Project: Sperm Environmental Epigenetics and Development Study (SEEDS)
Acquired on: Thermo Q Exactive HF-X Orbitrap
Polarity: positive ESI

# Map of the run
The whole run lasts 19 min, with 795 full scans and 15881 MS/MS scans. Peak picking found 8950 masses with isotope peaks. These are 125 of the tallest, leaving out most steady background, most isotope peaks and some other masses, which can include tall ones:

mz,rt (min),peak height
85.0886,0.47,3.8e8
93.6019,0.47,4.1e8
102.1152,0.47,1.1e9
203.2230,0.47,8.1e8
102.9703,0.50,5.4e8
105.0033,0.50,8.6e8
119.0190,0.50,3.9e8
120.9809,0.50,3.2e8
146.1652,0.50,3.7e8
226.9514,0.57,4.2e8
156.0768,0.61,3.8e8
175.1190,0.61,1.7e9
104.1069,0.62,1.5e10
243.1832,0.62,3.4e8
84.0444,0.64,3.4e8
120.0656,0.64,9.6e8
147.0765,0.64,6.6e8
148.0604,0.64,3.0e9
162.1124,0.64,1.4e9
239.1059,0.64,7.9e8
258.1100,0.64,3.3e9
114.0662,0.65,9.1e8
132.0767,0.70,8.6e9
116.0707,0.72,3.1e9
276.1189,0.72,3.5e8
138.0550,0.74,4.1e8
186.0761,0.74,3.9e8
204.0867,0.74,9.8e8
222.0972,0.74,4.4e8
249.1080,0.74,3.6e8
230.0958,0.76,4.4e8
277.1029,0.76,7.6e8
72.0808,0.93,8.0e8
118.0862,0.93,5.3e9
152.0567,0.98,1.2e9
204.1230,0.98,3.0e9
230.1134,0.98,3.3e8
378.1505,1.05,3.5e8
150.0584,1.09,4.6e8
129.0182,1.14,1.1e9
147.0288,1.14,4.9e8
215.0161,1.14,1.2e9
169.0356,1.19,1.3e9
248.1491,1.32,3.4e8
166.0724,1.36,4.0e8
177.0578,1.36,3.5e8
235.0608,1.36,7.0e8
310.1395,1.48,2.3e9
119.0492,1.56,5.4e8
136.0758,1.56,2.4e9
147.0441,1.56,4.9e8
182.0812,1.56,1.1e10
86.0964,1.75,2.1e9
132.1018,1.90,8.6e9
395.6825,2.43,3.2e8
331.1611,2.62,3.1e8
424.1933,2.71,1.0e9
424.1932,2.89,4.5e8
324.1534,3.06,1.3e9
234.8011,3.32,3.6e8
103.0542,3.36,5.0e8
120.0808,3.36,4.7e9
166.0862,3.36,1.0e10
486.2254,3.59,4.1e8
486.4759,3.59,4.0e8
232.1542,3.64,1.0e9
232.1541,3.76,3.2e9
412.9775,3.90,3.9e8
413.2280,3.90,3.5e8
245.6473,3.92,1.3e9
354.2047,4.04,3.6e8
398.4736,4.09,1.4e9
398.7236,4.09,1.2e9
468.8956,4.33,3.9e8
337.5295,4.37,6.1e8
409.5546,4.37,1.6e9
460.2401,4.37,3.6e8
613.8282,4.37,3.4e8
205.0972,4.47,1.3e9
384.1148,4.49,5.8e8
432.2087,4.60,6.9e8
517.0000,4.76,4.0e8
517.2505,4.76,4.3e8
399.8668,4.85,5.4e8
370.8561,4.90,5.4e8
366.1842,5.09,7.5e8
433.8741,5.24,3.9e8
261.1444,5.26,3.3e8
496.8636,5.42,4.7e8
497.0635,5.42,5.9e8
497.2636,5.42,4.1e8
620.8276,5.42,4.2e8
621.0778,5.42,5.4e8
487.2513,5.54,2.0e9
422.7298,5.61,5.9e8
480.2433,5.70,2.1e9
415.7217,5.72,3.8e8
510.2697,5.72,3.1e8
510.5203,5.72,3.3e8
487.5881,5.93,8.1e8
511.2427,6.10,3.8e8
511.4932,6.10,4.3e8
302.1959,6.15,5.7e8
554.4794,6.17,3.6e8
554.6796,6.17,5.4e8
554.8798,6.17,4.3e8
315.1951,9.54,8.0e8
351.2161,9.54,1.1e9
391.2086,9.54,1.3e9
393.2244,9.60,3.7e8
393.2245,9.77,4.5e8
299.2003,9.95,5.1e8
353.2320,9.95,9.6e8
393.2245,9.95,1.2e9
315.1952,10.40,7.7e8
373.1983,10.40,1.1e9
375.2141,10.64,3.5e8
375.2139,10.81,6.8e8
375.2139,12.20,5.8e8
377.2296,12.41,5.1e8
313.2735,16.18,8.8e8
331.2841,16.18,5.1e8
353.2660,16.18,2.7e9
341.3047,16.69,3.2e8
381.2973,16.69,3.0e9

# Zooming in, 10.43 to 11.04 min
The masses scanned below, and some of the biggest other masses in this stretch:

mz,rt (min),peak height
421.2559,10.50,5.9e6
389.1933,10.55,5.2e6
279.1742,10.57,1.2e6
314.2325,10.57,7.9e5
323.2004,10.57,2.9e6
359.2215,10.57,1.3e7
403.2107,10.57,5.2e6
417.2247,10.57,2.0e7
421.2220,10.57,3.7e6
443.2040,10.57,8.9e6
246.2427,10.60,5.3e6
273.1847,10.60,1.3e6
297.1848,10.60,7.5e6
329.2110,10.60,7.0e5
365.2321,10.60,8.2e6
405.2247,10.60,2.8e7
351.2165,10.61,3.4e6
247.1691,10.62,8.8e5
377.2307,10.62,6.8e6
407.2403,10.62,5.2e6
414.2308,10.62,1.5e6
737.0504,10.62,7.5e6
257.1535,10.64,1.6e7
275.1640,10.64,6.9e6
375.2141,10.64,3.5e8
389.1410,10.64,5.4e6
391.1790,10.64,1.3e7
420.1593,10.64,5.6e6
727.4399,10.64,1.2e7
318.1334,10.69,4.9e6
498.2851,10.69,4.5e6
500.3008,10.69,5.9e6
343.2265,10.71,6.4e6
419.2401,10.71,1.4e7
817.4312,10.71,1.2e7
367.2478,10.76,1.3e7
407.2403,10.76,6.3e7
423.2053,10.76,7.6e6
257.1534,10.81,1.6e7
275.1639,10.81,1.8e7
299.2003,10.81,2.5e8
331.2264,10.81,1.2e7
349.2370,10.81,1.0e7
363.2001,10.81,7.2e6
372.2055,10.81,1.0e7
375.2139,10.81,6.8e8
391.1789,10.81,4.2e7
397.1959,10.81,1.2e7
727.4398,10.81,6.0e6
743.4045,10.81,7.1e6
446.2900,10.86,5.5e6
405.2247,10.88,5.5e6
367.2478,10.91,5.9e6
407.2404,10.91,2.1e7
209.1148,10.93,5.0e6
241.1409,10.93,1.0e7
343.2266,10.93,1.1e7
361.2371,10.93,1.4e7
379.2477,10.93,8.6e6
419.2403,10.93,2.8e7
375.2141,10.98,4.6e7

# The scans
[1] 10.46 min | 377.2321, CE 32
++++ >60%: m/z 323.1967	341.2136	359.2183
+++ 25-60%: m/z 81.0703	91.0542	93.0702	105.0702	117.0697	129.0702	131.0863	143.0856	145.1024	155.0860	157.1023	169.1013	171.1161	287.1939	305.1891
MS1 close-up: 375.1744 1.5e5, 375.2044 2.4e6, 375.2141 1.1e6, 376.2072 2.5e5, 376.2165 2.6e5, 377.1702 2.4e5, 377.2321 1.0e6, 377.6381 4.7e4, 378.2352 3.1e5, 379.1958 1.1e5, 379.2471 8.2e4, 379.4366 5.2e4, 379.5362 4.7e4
The ion is C22H33O5+. (p = 0.96).
Annotated peaks: 81.0703 = C6H9+; 91.0542 = C7H7+; 93.0702 = C7H9+; 105.0702 = C8H9+; 117.0697 = C9H9+; 129.0702 = C10H9+; 131.0863 = C10H11+; 143.0856 = C11H11+; 155.0860 = C12H11+; 157.1023 = C12H13+; 169.1013 = C13H13+; 171.1161 = C13H15+; 305.1891 = C22H25O+

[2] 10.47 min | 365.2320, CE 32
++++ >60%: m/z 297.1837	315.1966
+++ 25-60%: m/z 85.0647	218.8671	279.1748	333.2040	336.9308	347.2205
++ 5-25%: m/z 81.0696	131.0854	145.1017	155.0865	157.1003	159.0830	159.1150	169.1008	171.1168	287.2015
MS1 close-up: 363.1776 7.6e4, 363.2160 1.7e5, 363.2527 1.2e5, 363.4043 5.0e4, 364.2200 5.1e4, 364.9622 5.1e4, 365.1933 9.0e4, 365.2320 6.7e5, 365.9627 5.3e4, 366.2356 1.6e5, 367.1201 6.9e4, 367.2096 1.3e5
The ion is C21H33O5+. (p = 0.98).
Annotated peaks: 81.0696 = C6H9+; 85.0647 = C5H9O+; 131.0854 = C10H11+; 145.1017 = C11H13+; 155.0865 = C12H11+; 157.1003 = C12H13+; 169.1008 = C13H13+; 171.1168 = C13H15+ loss of C8H18O5; 279.1748 = C20H23O+; 287.2015 = C19H27O2+ loss of C2H6O3; 315.1966 = C20H27O3+

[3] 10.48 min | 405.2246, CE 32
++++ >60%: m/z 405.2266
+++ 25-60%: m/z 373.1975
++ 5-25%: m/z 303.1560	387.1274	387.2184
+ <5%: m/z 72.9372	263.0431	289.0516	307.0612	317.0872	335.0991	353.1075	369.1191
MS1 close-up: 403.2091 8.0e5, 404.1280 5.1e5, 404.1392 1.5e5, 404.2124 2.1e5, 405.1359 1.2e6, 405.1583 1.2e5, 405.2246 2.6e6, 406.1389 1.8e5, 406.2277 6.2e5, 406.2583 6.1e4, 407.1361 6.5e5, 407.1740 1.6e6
Likely formula C21H34O6 ([M+Na]+, ion C21H34NaO6+). (p = 0.74).
Annotated peaks: 303.1560 = C16H24NaO4+ loss of C5H10O2; 373.1975 = C20H30NaO5+ loss of CH4O; 405.2266 = C21H34NaO6+ (precursor)

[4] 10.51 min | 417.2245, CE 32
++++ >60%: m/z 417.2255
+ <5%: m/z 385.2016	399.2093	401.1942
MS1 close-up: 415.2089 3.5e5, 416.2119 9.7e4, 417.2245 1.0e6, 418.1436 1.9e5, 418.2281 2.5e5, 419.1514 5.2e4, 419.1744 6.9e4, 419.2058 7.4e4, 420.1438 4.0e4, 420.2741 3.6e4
Tentative composition C22H34NaO6+. This scan alone may not settle the call.

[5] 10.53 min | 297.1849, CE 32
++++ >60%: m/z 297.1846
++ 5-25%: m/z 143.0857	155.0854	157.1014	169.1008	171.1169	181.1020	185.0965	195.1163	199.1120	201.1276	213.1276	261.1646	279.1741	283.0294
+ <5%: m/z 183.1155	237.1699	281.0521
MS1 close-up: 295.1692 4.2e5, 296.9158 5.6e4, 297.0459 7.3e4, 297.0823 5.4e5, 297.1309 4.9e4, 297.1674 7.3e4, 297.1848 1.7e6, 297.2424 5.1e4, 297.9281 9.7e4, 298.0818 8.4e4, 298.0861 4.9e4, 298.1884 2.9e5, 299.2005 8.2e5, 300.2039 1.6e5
The ion is C20H25O2+. (p = 1.00).
Annotated peaks: 143.0857 = C11H11+ loss of C9H14O2; 155.0854 = C12H11+ loss of C8H14O2; 157.1014 = C12H13+ loss of C8H12O2; 169.1008 = C13H13+ loss of C7H12O2; 171.1169 = C13H15+ loss of C7H10O2; 181.1020 = C14H13+ loss of C6H12O2; 185.0965 = C13H13O+ loss of C7H12O; 195.1163 = C15H15+ loss of C5H10O2; 199.1120 = C14H15O+ loss of C6H10O; 201.1276 = C14H17O+ loss of C6H8O; 213.1276 = C15H17O+ loss of C5H8O; 261.1646 = C20H21+ loss of 2 H2O; 279.1741 = C20H23O+ loss of H2O; 297.1846 = C20H25O2+ (precursor)

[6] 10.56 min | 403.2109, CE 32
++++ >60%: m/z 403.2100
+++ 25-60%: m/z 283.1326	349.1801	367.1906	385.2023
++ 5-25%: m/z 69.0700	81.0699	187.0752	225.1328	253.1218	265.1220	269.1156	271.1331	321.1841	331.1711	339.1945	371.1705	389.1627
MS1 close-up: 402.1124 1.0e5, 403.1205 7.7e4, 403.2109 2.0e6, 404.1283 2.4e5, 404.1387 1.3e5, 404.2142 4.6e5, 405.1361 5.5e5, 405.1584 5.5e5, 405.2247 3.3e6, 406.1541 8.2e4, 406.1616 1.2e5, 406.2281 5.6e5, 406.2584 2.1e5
The ion is C23H31O6+. (p = 0.99).
Annotated peaks: 69.0700 = C5H9+; 81.0699 = C6H9+; 187.0752 = C12H11O2+; 225.1328 = C9H21O6+ loss of C14H10; 253.1218 = C17H17O2+ loss of C6H14O4; 271.1331 = C17H19O3+ loss of C6H12O3; 283.1326 = C18H19O3+ loss of C5H12O3; 321.1841 = C22H25O2+; 339.1945 = C22H27O3+ loss of CH2O2 + H2O; 349.1801 = C23H25O3+ loss of 3 H2O; 367.1906 = C23H27O4+ loss of 2 H2O; 385.2023 = C23H29O5+ loss of H2O; 403.2100 = C23H31O6+ (precursor)

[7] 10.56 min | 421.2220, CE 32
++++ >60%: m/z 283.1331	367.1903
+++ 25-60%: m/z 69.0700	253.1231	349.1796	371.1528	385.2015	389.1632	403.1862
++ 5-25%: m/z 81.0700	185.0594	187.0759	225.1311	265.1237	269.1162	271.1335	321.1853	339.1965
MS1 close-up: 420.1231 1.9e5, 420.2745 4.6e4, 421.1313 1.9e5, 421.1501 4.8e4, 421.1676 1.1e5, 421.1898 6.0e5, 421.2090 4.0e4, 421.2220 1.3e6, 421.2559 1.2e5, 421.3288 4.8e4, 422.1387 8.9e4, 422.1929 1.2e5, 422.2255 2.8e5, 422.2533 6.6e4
The ion is C23H33O7+. (p = 0.93).
Annotated peaks: 69.0700 = C5H9+; 81.0700 = C6H9+; 185.0594 = C12H9O2+; 187.0759 = C12H11O2+; 271.1335 = C17H19O3+ loss of C6H14O4; 321.1853 = C22H25O2+; 339.1965 = C22H27O3+; 349.1796 = C23H25O3+; 367.1903 = C23H27O4+ loss of 3 H2O; 385.2015 = C23H29O5+ loss of 2 H2O

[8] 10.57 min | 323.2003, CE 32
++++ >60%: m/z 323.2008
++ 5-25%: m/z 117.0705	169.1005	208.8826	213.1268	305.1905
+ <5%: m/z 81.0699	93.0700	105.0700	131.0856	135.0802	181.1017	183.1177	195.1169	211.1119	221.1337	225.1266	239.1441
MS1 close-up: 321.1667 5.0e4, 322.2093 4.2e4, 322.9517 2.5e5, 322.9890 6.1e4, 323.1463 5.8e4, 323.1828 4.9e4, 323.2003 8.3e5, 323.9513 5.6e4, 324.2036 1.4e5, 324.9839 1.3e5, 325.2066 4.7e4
The ion is C22H27O2+. (p = 0.97).
Annotated peaks: 81.0699 = C6H9+; 93.0700 = C7H9+; 105.0700 = C8H9+; 117.0705 = C9H9+; 131.0856 = C10H11+ loss of C12H16O2; 135.0802 = C9H11O+ loss of C13H16O; 169.1005 = C13H13+ loss of C9H14O2; 181.1017 = C14H13+ loss of C8H14O2; 183.1177 = C14H15+ loss of C8H12O2; 195.1169 = C15H15+ loss of C7H12O2; 211.1119 = C15H15O+ loss of C7H12O; 213.1268 = C15H17O+ loss of C7H10O; 225.1266 = C16H17O+ loss of C6H10O; 239.1441 = C17H19O+ loss of C5H8O; 305.1905 = C22H25O+ loss of H2O; 323.2008 = C22H27O2+ (precursor)

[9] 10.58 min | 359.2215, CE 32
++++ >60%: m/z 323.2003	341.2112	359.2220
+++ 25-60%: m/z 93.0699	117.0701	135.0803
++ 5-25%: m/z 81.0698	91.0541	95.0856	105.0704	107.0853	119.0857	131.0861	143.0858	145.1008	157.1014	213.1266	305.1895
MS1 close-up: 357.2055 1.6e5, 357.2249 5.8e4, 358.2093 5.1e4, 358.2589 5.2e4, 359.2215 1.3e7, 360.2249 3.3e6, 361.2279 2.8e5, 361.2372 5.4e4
The ion is C22H31O4+. (p = 1.00).
Annotated peaks: 81.0698 = C6H9+; 91.0541 = C7H7+; 93.0699 = C7H9+; 95.0856 = C7H11+; 105.0704 = C8H9+; 107.0853 = C8H11+; 117.0701 = C9H9+; 119.0857 = C9H11+; 131.0861 = C10H11+; 135.0803 = C9H11O+; 143.0858 = C11H11+; 145.1008 = C11H13+; 157.1014 = C12H13+; 213.1266 = C15H17O+ loss of C7H14O3; 305.1895 = C22H25O+ loss of 3 H2O; 323.2003 = C22H27O2+ loss of 2 H2O; 341.2112 = C22H29O3+ loss of H2O; 359.2220 = C22H31O4+ (precursor)

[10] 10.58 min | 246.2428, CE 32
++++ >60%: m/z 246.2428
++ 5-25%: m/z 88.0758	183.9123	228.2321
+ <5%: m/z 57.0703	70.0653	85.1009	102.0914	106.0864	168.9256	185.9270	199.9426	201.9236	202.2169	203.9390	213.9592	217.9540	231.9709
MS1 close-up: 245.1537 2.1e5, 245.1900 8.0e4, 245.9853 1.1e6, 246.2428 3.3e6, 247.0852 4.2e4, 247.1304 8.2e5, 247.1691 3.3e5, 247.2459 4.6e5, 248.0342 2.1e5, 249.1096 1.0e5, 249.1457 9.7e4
The ion is C14H32NO2+. (p = 1.00).
Annotated peaks: 57.0703 = C4H9+ loss of C10H23NO2; 85.1009 = C6H13+ loss of C8H19NO2; 202.2169 = C12H28NO+ loss of C2H4O; 228.2321 = C14H30NO+ loss of H2O; 246.2428 = C14H32NO2+ (precursor)

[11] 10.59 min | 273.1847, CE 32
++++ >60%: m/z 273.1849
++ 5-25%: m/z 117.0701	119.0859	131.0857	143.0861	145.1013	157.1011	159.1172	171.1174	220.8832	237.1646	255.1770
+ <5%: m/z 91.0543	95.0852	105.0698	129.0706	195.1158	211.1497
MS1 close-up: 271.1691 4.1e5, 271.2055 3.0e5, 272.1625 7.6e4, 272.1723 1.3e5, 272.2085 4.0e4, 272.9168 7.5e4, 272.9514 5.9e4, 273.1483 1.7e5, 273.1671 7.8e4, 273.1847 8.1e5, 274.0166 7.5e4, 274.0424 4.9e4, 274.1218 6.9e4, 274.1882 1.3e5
The ion is C18H25O2+. (p = 1.00).
Annotated peaks: 91.0543 = C7H7+ loss of C11H18O2; 95.0852 = C7H11+ loss of C11H14O2; 105.0698 = C8H9+ loss of C10H16O2; 117.0701 = C9H9+ loss of C9H16O2; 119.0859 = C9H11+ loss of C9H14O2; 129.0706 = C10H9+ loss of C8H16O2; 131.0857 = C10H11+ loss of C8H14O2; 143.0861 = C11H11+ loss of C7H14O2; 145.1013 = C11H13+ loss of C7H12O2; 157.1011 = C12H13+ loss of C6H12O2; 159.1172 = C12H15+ loss of C6H10O2; 171.1174 = C13H15+ loss of C5H10O2; 237.1646 = C18H21+ loss of 2 H2O; 273.1849 = C18H25O2+ (precursor)

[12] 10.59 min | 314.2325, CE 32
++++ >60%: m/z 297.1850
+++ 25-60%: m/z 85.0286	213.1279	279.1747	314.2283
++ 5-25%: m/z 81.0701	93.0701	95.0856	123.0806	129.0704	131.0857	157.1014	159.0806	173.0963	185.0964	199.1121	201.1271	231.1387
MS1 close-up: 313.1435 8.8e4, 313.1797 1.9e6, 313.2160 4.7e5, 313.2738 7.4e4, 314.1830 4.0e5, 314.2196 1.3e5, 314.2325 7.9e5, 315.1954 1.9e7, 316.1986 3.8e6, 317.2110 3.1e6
The ion is C17H32NO4+. (p = 0.96). Likely class: Fatty Acyls. This scan alone may not settle the call.
Annotated peaks: 81.0701 = C6H9+; 85.0286 = C4H5O2+; 93.0701 = C7H9+; 95.0856 = C7H11+; 123.0806 = C8H11O+ loss of C9H21NO3; 129.0704 = C10H9+; 131.0857 = C10H11+; 157.1014 = C12H13+; 159.0806 = C11H11O+; 201.1271 = C14H17O+

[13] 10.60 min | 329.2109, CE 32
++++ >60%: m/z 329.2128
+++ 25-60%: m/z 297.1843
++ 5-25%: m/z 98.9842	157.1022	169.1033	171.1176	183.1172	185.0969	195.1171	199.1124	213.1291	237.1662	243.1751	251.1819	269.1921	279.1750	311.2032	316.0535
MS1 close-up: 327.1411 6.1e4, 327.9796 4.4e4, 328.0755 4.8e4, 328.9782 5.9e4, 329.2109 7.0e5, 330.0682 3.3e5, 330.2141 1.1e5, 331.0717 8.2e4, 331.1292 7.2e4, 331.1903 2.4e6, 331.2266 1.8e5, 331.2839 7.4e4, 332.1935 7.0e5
The ion is C21H29O3+. (p = 1.00).
Annotated peaks: 157.1022 = C12H13+ loss of C9H16O3; 171.1176 = C13H15+ loss of C8H14O3; 183.1172 = C14H15+ loss of C7H14O3; 185.0969 = C13H13O+ loss of C8H16O2; 195.1171 = C15H15+ loss of C6H14O3; 199.1124 = C14H15O+ loss of C7H14O2; 243.1751 = C17H23O+ loss of C4H6O2; 279.1750 = C20H23O+; 297.1843 = C20H25O2+ loss of CH4O; 329.2128 = C21H29O3+ (precursor)
Structure candidates for C21H32O5 [M+H-2H2O]+, most likely first: CCC=CCC(O)C=CC1C(O)CC(=O)C1CC=CCCCC(=O)OC (0.14); CCC=CC(O)CC=CC1C(O)CC(=O)C1CC=CCCCC(=O)OC (0.07); not listed (0.79)

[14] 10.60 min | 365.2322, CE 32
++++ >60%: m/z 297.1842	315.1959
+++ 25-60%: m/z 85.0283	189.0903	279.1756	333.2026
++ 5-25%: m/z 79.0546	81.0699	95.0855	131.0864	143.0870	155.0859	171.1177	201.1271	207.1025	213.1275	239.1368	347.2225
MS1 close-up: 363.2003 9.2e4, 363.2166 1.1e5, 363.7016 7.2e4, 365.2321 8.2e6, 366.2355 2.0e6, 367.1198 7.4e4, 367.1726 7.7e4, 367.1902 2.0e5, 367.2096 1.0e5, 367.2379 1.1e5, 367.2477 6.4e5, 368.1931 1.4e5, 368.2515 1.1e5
The ion is C21H33O5+. (p = 0.99).
Annotated peaks: 79.0546 = C6H7+; 81.0699 = C6H9+; 85.0283 = C4H5O2+; 95.0855 = C7H11+; 131.0864 = C10H11+; 155.0859 = C12H11+; 171.1177 = C13H15+ loss of C8H18O5; 189.0903 = C12H13O2+ loss of C9H20O3; 201.1271 = C14H17O+ loss of C7H16O4; 207.1025 = C12H15O3+ loss of C9H18O2; 297.1842 = C20H25O2+; 315.1959 = C20H27O3+; 347.2225 = C21H31O4+ loss of H2O

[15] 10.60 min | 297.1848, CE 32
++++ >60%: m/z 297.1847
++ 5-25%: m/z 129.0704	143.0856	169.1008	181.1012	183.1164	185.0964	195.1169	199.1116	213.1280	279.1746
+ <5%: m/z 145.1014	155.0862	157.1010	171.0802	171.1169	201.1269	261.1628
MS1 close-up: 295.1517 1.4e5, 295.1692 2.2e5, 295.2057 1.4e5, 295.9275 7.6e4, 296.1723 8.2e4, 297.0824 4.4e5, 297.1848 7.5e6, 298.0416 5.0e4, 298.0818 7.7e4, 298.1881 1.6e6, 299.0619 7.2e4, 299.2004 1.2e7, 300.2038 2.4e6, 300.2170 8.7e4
Appears at about the same time as scan 14, which has this ion among its fragments, so it may be a piece broken off in the ion source. Going by this scan only: The ion is C20H25O2+. (p = 1.00).
Annotated peaks: 129.0704 = C10H9+ loss of C10H16O2; 143.0856 = C11H11+ loss of C9H14O2; 145.1014 = C11H13+ loss of C9H12O2; 155.0862 = C12H11+ loss of C8H14O2; 157.1010 = C12H13+ loss of C8H12O2; 169.1008 = C13H13+ loss of C7H12O2; 171.0802 = C12H11O+ loss of C8H14O; 171.1169 = C13H15+ loss of C7H10O2; 181.1012 = C14H13+ loss of C6H12O2; 183.1164 = C14H15+ loss of C6H10O2; 185.0964 = C13H13O+ loss of C7H12O; 195.1169 = C15H15+ loss of C5H10O2; 199.1116 = C14H15O+ loss of C6H10O; 201.1269 = C14H17O+ loss of C6H8O; 213.1280 = C15H17O+ loss of C5H8O; 279.1746 = C20H23O+ loss of H2O; 297.1847 = C20H25O2+ (precursor)

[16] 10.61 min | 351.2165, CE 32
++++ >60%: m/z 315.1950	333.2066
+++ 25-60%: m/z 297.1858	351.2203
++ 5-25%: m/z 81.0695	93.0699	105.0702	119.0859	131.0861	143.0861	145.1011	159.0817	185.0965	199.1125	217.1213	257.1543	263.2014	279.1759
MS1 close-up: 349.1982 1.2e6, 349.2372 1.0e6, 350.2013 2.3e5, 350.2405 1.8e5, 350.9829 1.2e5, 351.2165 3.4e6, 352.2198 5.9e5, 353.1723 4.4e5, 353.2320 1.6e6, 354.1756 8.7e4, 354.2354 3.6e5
The ion is C20H31O5+. (p = 1.00).
Annotated peaks: 81.0695 = C6H9+; 93.0699 = C7H9+; 105.0702 = C8H9+; 119.0859 = C9H11+; 131.0861 = C10H11+; 143.0861 = C11H11+; 145.1011 = C11H13+; 185.0965 = C13H13O+; 257.1543 = C17H21O2+; 263.2014 = C17H27O2+ loss of C3H4O3; 297.1858 = C20H25O2+ loss of 3 H2O; 315.1950 = C20H27O3+ loss of 2 H2O; 333.2066 = C20H29O4+ loss of H2O; 351.2203 = C20H31O5+ (precursor)

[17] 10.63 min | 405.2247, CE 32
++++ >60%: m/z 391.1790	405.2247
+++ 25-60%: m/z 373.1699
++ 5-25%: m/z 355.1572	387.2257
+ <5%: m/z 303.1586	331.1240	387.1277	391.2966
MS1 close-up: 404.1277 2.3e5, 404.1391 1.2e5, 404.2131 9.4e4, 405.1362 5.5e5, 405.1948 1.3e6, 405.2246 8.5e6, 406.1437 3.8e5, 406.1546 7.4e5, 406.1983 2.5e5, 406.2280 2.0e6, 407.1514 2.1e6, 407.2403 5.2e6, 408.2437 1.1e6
Tentative composition C21H34NaO6+. This scan alone may not settle the call. Some main peaks are unassigned, so the spectrum may be mixed.

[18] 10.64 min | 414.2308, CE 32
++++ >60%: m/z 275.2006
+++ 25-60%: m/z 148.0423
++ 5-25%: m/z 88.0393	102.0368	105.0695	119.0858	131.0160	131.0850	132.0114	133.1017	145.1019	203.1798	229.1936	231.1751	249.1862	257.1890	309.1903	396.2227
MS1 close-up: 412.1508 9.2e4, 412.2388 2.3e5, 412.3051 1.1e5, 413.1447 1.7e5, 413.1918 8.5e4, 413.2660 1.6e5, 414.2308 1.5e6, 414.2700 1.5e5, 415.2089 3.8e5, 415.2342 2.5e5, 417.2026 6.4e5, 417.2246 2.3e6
Likely formula C21H35NO5S ([M+H]+, ion C21H36NO5S+). (p = 0.92).
Annotated peaks: 88.0393 = C3H6NO2+; 102.0368 = C4H8NS+; 105.0695 = C8H9+; 119.0858 = C9H11+; 131.0160 = C5H7O2S+; 131.0850 = C10H11+; 132.0114 = C4H6NO2S+; 133.1017 = C10H13+; 145.1019 = C11H13+; 148.0423 = C5H10NO2S+; 203.1798 = C15H23+; 231.1751 = C16H23O+ loss of C5H13NO4S; 275.2006 = C18H27O2+ loss of C3H9NO3S

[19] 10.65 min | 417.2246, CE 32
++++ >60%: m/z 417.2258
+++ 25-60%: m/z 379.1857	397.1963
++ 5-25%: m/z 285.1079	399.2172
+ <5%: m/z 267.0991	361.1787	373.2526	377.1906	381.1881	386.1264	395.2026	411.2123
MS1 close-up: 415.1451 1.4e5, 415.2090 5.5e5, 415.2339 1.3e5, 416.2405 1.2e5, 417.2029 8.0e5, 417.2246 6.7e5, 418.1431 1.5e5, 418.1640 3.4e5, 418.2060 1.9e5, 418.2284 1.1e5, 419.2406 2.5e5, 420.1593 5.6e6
Tentative composition C22H34NaO6+. This scan alone may not settle the call. The spectrum may be mixed.

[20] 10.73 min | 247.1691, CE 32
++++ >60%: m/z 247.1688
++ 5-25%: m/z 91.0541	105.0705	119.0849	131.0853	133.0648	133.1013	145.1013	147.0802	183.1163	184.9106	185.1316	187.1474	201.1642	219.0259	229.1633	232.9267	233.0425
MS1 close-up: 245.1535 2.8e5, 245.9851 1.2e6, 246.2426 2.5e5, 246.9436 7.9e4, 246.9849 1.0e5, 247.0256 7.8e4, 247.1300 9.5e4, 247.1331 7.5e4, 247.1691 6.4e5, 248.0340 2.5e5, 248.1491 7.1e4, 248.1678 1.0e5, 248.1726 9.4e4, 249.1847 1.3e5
The ion is C16H23O2+. (p = 1.00).
Annotated peaks: 91.0541 = C7H7+ loss of C9H16O2; 105.0705 = C8H9+ loss of C8H14O2; 119.0849 = C9H11+ loss of C7H12O2; 131.0853 = C10H11+ loss of C6H12O2; 133.0648 = C9H9O+ loss of C7H14O; 133.1013 = C10H13+ loss of C6H10O2; 145.1013 = C11H13+ loss of C5H10O2; 147.0802 = C10H11O+ loss of C6H12O; 183.1163 = C14H15+; 185.1316 = C14H17+ loss of C2H6O2; 187.1474 = C14H19+ loss of C2H4O2; 201.1642 = C15H21+ loss of CH2O2; 247.1688 = C16H23O2+ (precursor)

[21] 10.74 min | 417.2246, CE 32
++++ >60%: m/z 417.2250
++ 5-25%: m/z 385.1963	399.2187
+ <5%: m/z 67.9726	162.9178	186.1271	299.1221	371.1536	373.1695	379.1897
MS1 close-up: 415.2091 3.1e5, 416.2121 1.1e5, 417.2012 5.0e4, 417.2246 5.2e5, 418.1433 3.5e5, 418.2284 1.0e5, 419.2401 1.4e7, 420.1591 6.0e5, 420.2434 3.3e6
The ion is C22H34NaO6+. This scan alone may not settle the call.

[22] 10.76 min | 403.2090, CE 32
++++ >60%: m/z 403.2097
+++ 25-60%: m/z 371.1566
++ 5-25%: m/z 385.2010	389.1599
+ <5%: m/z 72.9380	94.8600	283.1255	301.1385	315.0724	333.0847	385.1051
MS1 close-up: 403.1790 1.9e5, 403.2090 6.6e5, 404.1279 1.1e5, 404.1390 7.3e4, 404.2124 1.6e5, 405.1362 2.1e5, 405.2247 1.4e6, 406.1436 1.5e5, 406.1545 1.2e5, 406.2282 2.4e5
Comes out with scan 7, and the two masses fit one molecule, C23H32O7, as [M+H]+ there and [M+H-H2O]+ here. From this scan alone: Tentative composition C21H32NaO6+. This scan alone may not settle the call.

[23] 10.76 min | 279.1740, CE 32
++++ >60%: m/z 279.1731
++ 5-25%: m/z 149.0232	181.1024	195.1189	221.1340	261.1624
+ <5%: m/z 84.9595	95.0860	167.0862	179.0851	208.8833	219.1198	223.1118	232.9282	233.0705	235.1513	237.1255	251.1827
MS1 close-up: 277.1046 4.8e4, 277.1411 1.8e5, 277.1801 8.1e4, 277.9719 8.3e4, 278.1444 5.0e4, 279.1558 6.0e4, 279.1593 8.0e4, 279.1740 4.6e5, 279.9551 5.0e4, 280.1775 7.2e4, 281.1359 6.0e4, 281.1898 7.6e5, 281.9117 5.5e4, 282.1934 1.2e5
This mass peaks at the same time as that of scan 2, which has this ion among its fragments, so it may be a piece broken off in the ion source. From this scan alone: The ion is C20H23O+. This scan alone may not settle the call.

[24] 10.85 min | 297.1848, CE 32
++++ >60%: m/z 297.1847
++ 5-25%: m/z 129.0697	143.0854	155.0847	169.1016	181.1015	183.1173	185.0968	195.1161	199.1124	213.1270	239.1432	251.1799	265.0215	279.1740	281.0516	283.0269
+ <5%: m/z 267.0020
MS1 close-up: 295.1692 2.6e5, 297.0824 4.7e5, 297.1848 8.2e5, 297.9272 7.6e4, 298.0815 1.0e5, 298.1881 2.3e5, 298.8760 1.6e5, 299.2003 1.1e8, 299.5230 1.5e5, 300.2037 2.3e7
This mass peaks at the same time as that of scan 14, whose fragments include this mass, so it may be a piece broken off in the ion source. Going by this scan only: The ion is C20H25O2+. (p = 1.00).
Annotated peaks: 129.0697 = C10H9+ loss of C10H16O2; 143.0854 = C11H11+ loss of C9H14O2; 155.0847 = C12H11+ loss of C8H14O2; 169.1016 = C13H13+ loss of C7H12O2; 181.1015 = C14H13+ loss of C6H12O2; 183.1173 = C14H15+ loss of C6H10O2; 185.0968 = C13H13O+ loss of C7H12O; 195.1161 = C15H15+ loss of C5H10O2; 199.1124 = C14H15O+ loss of C6H10O; 213.1270 = C15H17O+ loss of C5H8O; 239.1432 = C17H19O+ loss of C3H6O; 251.1799 = C19H23+ loss of CH2O2; 279.1740 = C20H23O+ loss of H2O; 297.1847 = C20H25O2+ (precursor)

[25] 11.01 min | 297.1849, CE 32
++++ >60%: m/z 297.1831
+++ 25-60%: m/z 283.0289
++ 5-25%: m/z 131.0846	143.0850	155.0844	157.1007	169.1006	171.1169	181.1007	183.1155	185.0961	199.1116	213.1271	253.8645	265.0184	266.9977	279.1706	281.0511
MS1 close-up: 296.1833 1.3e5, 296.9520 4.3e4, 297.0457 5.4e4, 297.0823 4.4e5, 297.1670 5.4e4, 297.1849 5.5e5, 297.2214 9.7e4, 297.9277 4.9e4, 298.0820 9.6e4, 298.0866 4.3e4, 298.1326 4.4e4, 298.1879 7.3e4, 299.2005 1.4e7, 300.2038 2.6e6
This mass peaks at the same time as that of scan 14, which has this ion among its fragments, so it may be a piece formed before the scan. From this scan alone: Small ions: 171.1169 C13H15+, 157.1007 C12H13+. Formula: undetermined. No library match. The spectrum may be mixed.

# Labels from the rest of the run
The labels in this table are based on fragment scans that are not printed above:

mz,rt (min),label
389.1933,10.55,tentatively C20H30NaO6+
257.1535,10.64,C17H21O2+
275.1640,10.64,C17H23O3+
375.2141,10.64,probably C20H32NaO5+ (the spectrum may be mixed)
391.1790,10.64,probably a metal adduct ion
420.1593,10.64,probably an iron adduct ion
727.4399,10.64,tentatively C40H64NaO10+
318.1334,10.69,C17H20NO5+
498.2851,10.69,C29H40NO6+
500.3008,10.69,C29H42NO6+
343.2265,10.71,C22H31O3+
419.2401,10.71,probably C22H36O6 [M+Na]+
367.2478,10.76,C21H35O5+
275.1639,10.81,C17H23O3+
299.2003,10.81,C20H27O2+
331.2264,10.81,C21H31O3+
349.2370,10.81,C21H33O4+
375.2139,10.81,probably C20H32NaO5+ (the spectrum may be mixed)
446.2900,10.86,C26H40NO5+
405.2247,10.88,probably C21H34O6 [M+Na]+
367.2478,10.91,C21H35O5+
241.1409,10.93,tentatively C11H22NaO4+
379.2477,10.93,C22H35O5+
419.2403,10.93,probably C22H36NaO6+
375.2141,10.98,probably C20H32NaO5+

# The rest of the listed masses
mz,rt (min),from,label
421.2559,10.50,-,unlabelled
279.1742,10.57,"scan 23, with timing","C20H23O+, probably an in-source fragment of the molecule that gives 365.2321 (C21H33O5+)"
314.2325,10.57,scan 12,probably C17H32NO4+
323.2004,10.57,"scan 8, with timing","C22H27O2+, probably an in-source fragment of the molecule that gives 359.2215 (C22H31O4+)"
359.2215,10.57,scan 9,C22H31O4+
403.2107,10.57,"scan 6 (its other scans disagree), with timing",probably [M+H-H2O]+ of the molecule that gives 421.2220 (C23H32O7)
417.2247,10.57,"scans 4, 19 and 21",tentatively C22H34NaO6+
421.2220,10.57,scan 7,"C23H33O7+, which with 443.2040 and 403.2107 fits [M+H]+ of C23H32O7"
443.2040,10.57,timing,probably [M+Na]+ of the molecule that gives 421.2220 (C23H32O7)
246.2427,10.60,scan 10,C14H32NO2+
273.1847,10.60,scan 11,C18H25O2+
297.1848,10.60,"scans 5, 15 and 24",C20H25O2+
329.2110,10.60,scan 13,C21H29O3+
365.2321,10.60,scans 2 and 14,C21H33O5+
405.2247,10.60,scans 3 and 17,probably C21H34O6 [M+Na]+
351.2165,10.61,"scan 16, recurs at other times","C20H31O5+ (perhaps background, or a peak's tail)"
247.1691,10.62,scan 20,C16H23O2+
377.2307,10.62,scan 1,C22H33O5+
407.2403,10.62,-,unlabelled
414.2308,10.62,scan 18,probably C21H35NO5S [M+H]+
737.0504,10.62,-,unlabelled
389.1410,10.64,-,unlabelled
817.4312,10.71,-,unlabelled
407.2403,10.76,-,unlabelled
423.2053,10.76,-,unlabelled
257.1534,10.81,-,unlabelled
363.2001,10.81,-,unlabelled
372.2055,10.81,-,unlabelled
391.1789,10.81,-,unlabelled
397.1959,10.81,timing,probably [M+2Na-H]+ of the molecule that gives 375.2139 (C20H32O5)
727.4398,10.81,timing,probably [2M+Na]+ of the molecule that gives 375.2139 (C20H32O5)
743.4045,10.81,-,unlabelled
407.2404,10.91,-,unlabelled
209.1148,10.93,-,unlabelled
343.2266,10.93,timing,probably [M+H-2H2O]+ of the molecule that gives 379.2477 (C22H34O5)
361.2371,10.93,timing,probably [M+H-H2O]+ of the molecule that gives 379.2477 (C22H34O5)

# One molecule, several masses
- At 10.57 min, 3 masses probably come from one molecule, C23H32O7: 421.2220 [M+H]+, 443.2040 [M+Na]+ and 403.2107 [M+H-H2O]+.
- At 10.81 min, 3 masses probably come from one molecule, C20H32O5: 375.2139 [M+Na]+, 397.1959 [M+2Na-H]+ and 727.4398 [2M+Na]+.
- At 10.93 min, 3 masses probably come from one molecule, C22H34O5: 379.2477 [M+H]+, 361.2371 [M+H-H2O]+ and 343.2266 [M+H-2H2O]+.